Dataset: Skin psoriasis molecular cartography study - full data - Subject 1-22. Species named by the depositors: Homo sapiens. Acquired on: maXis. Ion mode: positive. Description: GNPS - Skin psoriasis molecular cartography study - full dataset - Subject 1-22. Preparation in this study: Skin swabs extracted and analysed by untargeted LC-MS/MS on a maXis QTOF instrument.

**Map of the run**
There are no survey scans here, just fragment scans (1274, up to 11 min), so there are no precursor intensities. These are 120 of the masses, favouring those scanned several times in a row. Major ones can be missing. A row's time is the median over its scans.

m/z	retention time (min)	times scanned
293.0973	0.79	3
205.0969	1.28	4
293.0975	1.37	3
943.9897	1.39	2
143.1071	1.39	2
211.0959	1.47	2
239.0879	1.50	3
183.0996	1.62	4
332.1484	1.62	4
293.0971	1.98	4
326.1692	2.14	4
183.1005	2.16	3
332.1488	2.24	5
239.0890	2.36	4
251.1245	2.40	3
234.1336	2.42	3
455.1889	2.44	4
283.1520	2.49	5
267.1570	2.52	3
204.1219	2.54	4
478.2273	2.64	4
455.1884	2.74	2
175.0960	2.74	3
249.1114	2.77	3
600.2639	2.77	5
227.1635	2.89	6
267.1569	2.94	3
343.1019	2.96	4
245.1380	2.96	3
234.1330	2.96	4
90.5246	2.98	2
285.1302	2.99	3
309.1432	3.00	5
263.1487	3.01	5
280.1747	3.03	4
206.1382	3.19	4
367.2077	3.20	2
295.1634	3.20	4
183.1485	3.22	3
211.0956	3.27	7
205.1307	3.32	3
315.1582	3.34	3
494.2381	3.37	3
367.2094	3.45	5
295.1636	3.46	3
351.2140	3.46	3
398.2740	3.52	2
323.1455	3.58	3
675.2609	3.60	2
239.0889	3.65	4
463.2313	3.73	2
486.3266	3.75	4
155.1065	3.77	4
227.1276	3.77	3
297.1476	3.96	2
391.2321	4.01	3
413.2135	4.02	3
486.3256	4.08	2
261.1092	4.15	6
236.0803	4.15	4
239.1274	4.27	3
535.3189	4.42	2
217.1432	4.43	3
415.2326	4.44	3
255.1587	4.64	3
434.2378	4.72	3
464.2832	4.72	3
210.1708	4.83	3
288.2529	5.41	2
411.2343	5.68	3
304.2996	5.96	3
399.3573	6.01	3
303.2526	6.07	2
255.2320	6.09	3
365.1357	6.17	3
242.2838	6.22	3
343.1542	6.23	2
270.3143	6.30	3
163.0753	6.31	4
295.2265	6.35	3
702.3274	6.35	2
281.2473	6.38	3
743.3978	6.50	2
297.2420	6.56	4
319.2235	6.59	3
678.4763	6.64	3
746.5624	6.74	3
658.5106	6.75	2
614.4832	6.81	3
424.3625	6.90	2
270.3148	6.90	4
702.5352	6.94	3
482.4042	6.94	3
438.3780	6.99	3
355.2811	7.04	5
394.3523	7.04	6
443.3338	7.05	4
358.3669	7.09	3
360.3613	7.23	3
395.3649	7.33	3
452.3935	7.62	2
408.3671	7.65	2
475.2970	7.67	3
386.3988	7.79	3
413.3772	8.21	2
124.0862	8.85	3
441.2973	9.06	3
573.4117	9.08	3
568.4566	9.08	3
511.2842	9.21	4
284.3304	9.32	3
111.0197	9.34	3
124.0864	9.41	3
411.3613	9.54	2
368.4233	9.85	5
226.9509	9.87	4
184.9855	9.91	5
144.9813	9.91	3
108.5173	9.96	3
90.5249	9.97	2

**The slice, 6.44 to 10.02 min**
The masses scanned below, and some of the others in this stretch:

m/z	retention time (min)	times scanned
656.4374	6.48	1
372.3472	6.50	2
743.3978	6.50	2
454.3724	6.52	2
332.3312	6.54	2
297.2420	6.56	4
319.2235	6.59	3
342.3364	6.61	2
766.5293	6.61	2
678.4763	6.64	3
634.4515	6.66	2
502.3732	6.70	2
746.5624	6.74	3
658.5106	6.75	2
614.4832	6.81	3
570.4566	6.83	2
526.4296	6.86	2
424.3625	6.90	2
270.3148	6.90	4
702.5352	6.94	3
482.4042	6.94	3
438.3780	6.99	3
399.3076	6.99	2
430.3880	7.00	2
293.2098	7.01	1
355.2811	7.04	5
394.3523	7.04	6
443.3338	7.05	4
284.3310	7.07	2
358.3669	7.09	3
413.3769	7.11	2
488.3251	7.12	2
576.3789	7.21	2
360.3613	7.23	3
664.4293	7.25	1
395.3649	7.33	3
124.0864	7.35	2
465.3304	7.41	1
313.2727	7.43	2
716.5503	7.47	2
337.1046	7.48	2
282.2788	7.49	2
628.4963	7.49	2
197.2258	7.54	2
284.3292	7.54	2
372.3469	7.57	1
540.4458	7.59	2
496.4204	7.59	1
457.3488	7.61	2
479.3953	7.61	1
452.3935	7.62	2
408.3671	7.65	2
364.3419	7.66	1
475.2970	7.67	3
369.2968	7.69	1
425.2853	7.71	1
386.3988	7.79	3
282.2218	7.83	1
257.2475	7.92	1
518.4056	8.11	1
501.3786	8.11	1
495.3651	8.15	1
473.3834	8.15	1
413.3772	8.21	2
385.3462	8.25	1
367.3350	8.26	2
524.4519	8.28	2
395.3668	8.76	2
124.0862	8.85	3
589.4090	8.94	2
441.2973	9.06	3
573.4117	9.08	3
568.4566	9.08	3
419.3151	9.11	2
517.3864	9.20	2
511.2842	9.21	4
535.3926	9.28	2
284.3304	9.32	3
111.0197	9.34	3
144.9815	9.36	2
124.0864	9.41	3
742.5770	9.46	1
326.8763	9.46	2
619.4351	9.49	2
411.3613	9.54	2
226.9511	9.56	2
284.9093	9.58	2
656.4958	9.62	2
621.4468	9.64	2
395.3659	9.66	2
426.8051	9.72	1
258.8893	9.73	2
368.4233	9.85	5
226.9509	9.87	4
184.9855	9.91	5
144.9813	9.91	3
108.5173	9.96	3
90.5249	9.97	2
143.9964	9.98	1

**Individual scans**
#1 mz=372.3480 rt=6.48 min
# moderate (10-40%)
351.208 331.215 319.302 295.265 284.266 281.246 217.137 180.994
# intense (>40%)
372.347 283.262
Ion formula probably C22H46NO3+. Estimated probability 0.85.
Annotated peaks: 283.262 C18H35O2+ (loss of C4H11NO) | 295.265 C19H35O2+ | 372.347 C22H46NO3+ precursor

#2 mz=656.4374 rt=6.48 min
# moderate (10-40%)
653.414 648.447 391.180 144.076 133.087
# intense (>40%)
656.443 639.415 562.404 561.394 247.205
Fragments with one fitting formula: 144.076 C5H10N3O2+.

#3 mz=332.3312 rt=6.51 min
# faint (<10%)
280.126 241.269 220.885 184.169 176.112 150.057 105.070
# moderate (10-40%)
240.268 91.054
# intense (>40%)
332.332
Benzyl-dimethyl-tetradecylammonium, CCCCCCCCCCCCCC[N+](C)(C)Cc1ccccc1 or a close isomer (C23H42N, [M]+).

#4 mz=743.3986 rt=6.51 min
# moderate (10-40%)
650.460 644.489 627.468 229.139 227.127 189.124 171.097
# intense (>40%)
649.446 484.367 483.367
Ion formula probably C34H64O15P+. A better scan would help confirm this.

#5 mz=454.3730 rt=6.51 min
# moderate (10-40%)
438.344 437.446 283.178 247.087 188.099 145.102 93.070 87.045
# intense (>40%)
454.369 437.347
The ion is C23H52NO7+. A better scan would help confirm this. Much of the strong signal is not assigned to this ion.

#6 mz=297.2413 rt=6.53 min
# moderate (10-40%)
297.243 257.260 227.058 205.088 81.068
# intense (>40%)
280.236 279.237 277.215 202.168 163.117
Ion formula probably C18H33O3+. Much of the strong signal is not assigned to this ion.

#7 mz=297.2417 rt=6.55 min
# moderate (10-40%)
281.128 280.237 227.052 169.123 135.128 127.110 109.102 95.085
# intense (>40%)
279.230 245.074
The ion is C18H33O3+. Much of the strong signal is not assigned to this ion.

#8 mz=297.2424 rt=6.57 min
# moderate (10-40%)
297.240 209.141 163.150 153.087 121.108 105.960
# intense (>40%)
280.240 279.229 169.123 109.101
The ion is C18H33O3+.

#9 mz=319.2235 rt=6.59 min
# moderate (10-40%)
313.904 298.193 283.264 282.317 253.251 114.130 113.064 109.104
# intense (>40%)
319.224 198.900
The ion is C18H32NaO3+. Another ion of the same compound would help confirm this. Much of the strong signal is not assigned to this ion.

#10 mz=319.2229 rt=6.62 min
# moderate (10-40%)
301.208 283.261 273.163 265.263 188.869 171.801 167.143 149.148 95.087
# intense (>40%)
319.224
The ion is C18H32NaO3+. Another ion of the same compound would help confirm this.

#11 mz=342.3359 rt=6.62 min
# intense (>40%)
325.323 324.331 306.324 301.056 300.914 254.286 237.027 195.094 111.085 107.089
The ion is C21H44NO2+. A better scan would help confirm this. Much of the strong signal is not assigned to this ion.

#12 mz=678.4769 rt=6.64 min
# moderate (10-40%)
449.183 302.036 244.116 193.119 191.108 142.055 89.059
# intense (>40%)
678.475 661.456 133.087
Ion formula probably C35H68NO11+. The call may need more than this one scan.

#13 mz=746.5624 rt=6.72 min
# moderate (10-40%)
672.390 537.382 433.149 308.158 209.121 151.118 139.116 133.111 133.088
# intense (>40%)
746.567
Ion formula probably C37H80NO13+. A better scan would help confirm this.

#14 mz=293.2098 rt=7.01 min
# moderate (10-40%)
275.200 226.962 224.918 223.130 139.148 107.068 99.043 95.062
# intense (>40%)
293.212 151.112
Ion formula probably C18H29O3+. A better scan would help confirm this.

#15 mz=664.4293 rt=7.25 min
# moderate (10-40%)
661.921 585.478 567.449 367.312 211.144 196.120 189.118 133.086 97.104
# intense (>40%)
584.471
Mass differences fit SO3 to 584.471.

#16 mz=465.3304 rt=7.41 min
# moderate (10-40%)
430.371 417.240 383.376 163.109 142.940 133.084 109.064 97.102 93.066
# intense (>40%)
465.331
Fragments with one fitting formula: 97.102 C7H13+.

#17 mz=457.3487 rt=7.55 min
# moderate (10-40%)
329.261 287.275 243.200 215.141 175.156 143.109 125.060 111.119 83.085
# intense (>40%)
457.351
Ion formula probably C24H50NaO6+. Another ion of the same compound would help confirm this.

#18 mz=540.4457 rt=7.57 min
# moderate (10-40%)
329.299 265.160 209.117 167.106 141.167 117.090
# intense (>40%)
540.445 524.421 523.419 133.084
Tentatively CCCCCCCCCCCCCCOCCOCCOCCOCCOCCOCCOCCO or a related isomer (C28H58O8, [M+NH4]+).

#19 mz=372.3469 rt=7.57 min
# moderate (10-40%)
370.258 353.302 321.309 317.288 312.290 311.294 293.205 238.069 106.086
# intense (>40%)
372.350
Ion formula probably C22H46NO3+. Much of the strong signal is not assigned to this ion.

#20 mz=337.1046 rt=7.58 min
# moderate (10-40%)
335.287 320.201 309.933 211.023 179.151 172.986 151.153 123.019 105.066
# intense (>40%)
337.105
Ion formula probably C18H18NaO5+. Another ion of the same compound would help confirm this.

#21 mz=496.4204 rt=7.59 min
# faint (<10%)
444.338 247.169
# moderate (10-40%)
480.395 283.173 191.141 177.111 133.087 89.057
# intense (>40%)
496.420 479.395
Ion formula probably C26H58NO7+. A better scan would help confirm this. Estimated probability 0.72.
Annotated peaks: 247.169 C16H23O2+ | 283.173 C12H27O7+ | 479.395 C26H55O7+ (loss of NH3) | 496.420 C26H58NO7+ precursor
Structure candidates for C26H54O7 [M+NH4]+, most likely first: 3,6,9,12,15,18-Hexaoxadotriacontan-1-ol, CCCCCCCCCCCCCCOCCOCCOCCOCCOCCOCCO (32%) | something else (68%)

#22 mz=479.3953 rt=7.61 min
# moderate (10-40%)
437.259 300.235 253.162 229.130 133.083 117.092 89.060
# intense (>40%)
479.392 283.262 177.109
Ion formula probably C26H55O7+. A better scan would help confirm this. Much of the strong signal is not assigned to this ion.

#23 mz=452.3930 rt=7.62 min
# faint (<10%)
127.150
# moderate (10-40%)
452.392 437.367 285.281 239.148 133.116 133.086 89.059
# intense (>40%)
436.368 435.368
Ion C24H54NO6+, likely [M+NH4]+ of C24H50O6; structure open. Estimated probability 0.91. Class: Organooxygen compounds. A better scan would help confirm this.
Annotated peaks: 239.148 C10H23O6+ | 435.368 C24H51O6+ (loss of NH3) | 452.392 C24H54NO6+ precursor
Structure candidates for C24H50O6 [M+NH4]+, most likely first: CCCCCCCCCCCCCCOCCOCCOCCOCCOCCO (47%) | something else (53%)

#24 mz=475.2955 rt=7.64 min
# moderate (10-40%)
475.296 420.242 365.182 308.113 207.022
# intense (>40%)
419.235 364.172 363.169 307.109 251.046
Ion formula probably C28H44O4P+. Estimated probability 0.60. Class: Organic phosphoric acids and derivatives.
Annotated peaks: 251.046 C12H12O4P+ | 307.109 C16H20O4P+ | 363.169 C20H28O4P+ | 419.235 C24H36O4P+ (loss of C4H8) | 420.242 C24H37O4P+• | 475.296 C28H44O4P+ precursor
Structure candidates for C28H43O4P [M+H]+, most likely first: CC(C)(C)CC(C)(C)c1ccc(OP(=O)(O)Oc2ccc(C(C)(C)CC(C)(C)C)cc2)cc1 (13%) | bis(2,4-ditert-butylphenyl) hydrogen phosphate, CC(C)(C)c1ccc(OP(=O)(O)Oc2ccc(C(C)(C)C)cc2C(C)(C)C)c(C(C)(C)C)c1 (4%) | something else (83%)

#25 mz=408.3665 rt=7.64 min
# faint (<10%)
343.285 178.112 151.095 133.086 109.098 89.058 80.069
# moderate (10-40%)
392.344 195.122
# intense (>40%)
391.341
Ion formula probably C22H50NO5+. A better scan would help confirm this. Estimated probability 0.80.
Annotated peaks: 151.095 C6H15O4+ | 195.122 C8H19O5+ | 391.341 C22H47O5+ (loss of NH3)
Structure candidates for C22H46O5 [M+NH4]+, most likely first: 2-[2-[2-(2-tetradecoxyethoxy)ethoxy]ethoxy]ethanol, CCCCCCCCCCCCCCOCCOCCOCCOCCO (28%) | something else (72%)

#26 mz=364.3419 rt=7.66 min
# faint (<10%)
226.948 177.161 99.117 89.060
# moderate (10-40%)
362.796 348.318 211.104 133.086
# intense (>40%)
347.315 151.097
Ion formula probably C20H46NO4+. Estimated probability 0.57.
Annotated peaks: 99.117 C7H15+ | 151.097 C6H15O4+ | 347.315 C20H43O4+ (loss of NH3)

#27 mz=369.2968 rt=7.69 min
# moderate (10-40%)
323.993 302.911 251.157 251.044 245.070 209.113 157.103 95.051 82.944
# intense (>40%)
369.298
Ion formula probably C20H42NaO4+. Another ion of the same compound would help confirm this.

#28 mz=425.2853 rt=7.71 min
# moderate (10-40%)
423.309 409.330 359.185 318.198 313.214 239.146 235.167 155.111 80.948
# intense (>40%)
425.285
Ion formula probably C22H42NaO6+. Another ion of the same compound would help confirm this.

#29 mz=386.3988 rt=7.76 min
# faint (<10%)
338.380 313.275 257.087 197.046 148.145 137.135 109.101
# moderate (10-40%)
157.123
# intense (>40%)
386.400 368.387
The ion is C24H52NO2+.

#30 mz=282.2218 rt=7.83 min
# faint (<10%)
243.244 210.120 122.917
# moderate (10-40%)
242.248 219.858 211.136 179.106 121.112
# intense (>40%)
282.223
The ion is C20H28N+. A better scan would help confirm this.

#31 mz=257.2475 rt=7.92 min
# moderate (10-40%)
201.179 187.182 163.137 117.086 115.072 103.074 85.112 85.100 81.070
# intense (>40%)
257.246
Ion C16H33O2+, likely [M+H]+ of C16H32O2; structure open. Much of the strong signal is not assigned to this ion.

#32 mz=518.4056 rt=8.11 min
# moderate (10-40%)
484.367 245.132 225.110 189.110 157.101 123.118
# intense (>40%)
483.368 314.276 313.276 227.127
Ion formula probably C28H56NO7+.

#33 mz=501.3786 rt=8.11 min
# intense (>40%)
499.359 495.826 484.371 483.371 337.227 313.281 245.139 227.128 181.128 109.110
The ion is C28H53O7+. A better scan would help confirm this. Much of the strong signal is not assigned to this ion.

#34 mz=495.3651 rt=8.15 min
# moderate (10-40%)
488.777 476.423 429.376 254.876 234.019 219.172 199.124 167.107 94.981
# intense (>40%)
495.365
The ion is C27H52NaO6+. Another ion of the same compound would help confirm this.

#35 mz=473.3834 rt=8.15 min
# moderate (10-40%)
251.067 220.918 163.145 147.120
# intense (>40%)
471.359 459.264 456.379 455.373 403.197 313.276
The ion is C27H53O6+. A better scan would help confirm this. Much of the strong signal is not assigned to this ion.

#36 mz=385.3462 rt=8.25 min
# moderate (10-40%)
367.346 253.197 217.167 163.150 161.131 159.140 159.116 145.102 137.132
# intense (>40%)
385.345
Ion formula probably C27H45O+. Much of the strong signal is not assigned to this ion.

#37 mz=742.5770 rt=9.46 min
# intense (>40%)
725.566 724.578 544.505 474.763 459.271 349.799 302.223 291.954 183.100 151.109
Ion formula probably C42H80NO9+. A better scan would help confirm this.

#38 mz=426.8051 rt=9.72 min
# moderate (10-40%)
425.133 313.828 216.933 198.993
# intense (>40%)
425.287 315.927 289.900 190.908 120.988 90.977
Ion formula probably C9H6Cl6NaO3S+. Much of the strong signal is not assigned to this ion.

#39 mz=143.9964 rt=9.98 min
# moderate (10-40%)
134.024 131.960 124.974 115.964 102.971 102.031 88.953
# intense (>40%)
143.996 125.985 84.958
Likely inorganic or metal-containing ion. A better scan would help confirm this. Estimated probability 0.71.

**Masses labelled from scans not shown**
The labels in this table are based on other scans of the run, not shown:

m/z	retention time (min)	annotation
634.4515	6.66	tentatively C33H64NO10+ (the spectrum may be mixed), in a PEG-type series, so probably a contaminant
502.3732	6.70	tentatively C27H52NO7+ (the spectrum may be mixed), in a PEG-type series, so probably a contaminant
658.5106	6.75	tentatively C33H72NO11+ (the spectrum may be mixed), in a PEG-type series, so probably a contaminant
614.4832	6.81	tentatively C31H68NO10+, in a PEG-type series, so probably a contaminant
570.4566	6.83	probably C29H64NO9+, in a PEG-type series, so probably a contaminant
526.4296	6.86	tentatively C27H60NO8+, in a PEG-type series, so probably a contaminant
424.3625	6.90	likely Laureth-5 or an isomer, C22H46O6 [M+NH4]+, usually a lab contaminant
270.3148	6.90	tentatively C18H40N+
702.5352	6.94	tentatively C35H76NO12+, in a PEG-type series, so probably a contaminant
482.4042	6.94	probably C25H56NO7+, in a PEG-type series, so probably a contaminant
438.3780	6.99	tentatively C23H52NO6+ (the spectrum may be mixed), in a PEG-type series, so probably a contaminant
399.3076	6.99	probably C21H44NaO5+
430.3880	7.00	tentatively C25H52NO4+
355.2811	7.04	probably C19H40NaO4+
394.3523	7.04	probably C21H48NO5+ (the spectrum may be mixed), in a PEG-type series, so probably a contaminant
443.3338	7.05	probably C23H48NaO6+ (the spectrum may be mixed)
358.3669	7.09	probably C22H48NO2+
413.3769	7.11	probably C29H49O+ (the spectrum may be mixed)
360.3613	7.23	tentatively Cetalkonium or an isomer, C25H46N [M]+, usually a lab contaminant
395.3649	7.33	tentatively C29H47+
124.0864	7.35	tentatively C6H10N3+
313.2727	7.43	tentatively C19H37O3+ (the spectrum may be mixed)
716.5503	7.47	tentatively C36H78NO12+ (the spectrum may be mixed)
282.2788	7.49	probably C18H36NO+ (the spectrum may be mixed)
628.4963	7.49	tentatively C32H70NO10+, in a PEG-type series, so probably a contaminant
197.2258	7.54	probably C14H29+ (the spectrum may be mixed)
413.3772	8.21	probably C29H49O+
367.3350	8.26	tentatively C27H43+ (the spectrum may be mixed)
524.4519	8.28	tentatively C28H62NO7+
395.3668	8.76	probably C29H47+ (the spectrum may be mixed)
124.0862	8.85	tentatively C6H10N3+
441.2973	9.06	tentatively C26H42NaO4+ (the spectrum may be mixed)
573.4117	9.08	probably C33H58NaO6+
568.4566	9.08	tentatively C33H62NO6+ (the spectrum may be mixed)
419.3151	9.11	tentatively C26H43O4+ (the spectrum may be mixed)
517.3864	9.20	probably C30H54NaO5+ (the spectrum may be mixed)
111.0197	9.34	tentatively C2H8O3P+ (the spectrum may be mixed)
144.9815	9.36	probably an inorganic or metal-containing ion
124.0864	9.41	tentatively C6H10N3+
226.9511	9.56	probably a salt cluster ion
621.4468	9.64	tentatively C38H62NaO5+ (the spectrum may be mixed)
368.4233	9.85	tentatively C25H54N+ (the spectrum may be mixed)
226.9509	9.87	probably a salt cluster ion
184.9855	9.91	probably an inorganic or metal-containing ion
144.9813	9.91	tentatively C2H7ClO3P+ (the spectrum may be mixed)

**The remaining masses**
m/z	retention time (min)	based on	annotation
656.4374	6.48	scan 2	unknown
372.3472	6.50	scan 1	tentatively C22H46NO3+
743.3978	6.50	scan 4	tentatively C34H64O15P+
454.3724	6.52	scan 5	probably C23H52NO7+ (the spectrum may be mixed)
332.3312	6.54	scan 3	likely Benzyl-dimethyl-tetradecylammonium or an isomer, C23H42N [M]+, usually a lab contaminant
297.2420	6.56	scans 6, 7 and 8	tentatively C18H33O3+ (the spectrum may be mixed)
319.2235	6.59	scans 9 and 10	probably C18H32NaO3+ (the spectrum may be mixed)
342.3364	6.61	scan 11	probably C21H44NO2+ (the spectrum may be mixed)
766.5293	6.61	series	probably a PEG-type polymer or detergent, one of a series with steps of C2H4O
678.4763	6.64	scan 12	tentatively C35H68NO11+, in a PEG-type series, so probably a contaminant
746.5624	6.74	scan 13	tentatively C37H80NO13+, in a PEG-type series, so probably a contaminant
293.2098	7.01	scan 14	tentatively C18H29O3+
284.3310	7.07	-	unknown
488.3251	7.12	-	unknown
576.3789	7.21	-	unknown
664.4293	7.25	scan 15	unknown
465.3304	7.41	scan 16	unknown
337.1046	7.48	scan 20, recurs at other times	tentatively C18H18NaO5+ (perhaps background, or a peak's tail)
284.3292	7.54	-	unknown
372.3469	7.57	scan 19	tentatively C22H46NO3+ (the spectrum may be mixed)
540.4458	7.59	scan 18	tentatively CCCCCCCCCCCCCCOCCOCCOCCOCCOCCOCCOCCO or an isomer, C28H58O8 [M+NH4]+, usually a lab contaminant
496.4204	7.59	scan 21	tentatively C26H58NO7+, in a PEG-type series, so probably a contaminant
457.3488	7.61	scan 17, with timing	probably [M+Na]+ of the molecule that gives 452.3935 (C24H50O6), in a PEG-type series, so probably a contaminant
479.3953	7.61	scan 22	tentatively C26H55O7+ (the spectrum may be mixed)
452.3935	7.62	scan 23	probably C24H50O6 [M+NH4]+, in a PEG-type series, so probably a contaminant
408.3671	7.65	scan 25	tentatively C22H50NO5+, in a PEG-type series, so probably a contaminant
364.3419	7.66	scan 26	tentatively C20H46NO4+, in a PEG-type series, so probably a contaminant
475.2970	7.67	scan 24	tentatively C28H44O4P+
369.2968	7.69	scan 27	tentatively C20H42NaO4+
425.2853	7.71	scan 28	tentatively C22H42NaO6+
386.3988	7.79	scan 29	probably C24H52NO2+
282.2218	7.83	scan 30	probably C20H28N+
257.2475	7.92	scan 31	probably C16H32O2 [M+H]+ (the spectrum may be mixed)
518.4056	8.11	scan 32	tentatively C28H56NO7+
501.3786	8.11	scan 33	probably C28H53O7+ (the spectrum may be mixed)
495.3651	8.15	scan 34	probably C27H52NaO6+
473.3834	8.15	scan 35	probably C27H53O6+ (the spectrum may be mixed)
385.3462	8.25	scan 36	tentatively C27H45O+ (the spectrum may be mixed)
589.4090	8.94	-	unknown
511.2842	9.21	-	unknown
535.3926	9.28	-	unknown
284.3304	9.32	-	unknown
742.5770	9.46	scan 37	tentatively C42H80NO9+
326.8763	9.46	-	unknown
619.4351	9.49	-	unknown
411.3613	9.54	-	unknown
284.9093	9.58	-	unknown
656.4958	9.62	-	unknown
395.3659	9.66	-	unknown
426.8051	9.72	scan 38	tentatively C9H6Cl6NaO3S+ (the spectrum may be mixed)
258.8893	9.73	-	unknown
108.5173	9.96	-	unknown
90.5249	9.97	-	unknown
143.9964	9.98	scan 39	probably an inorganic or metal-containing ion

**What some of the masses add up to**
- At 7.62 min, 2 masses probably come from one molecule, C24H50O6, in a PEG-type series, so probably a contaminant: 452.3935 [M+NH4]+ and 457.3488 [M+Na]+.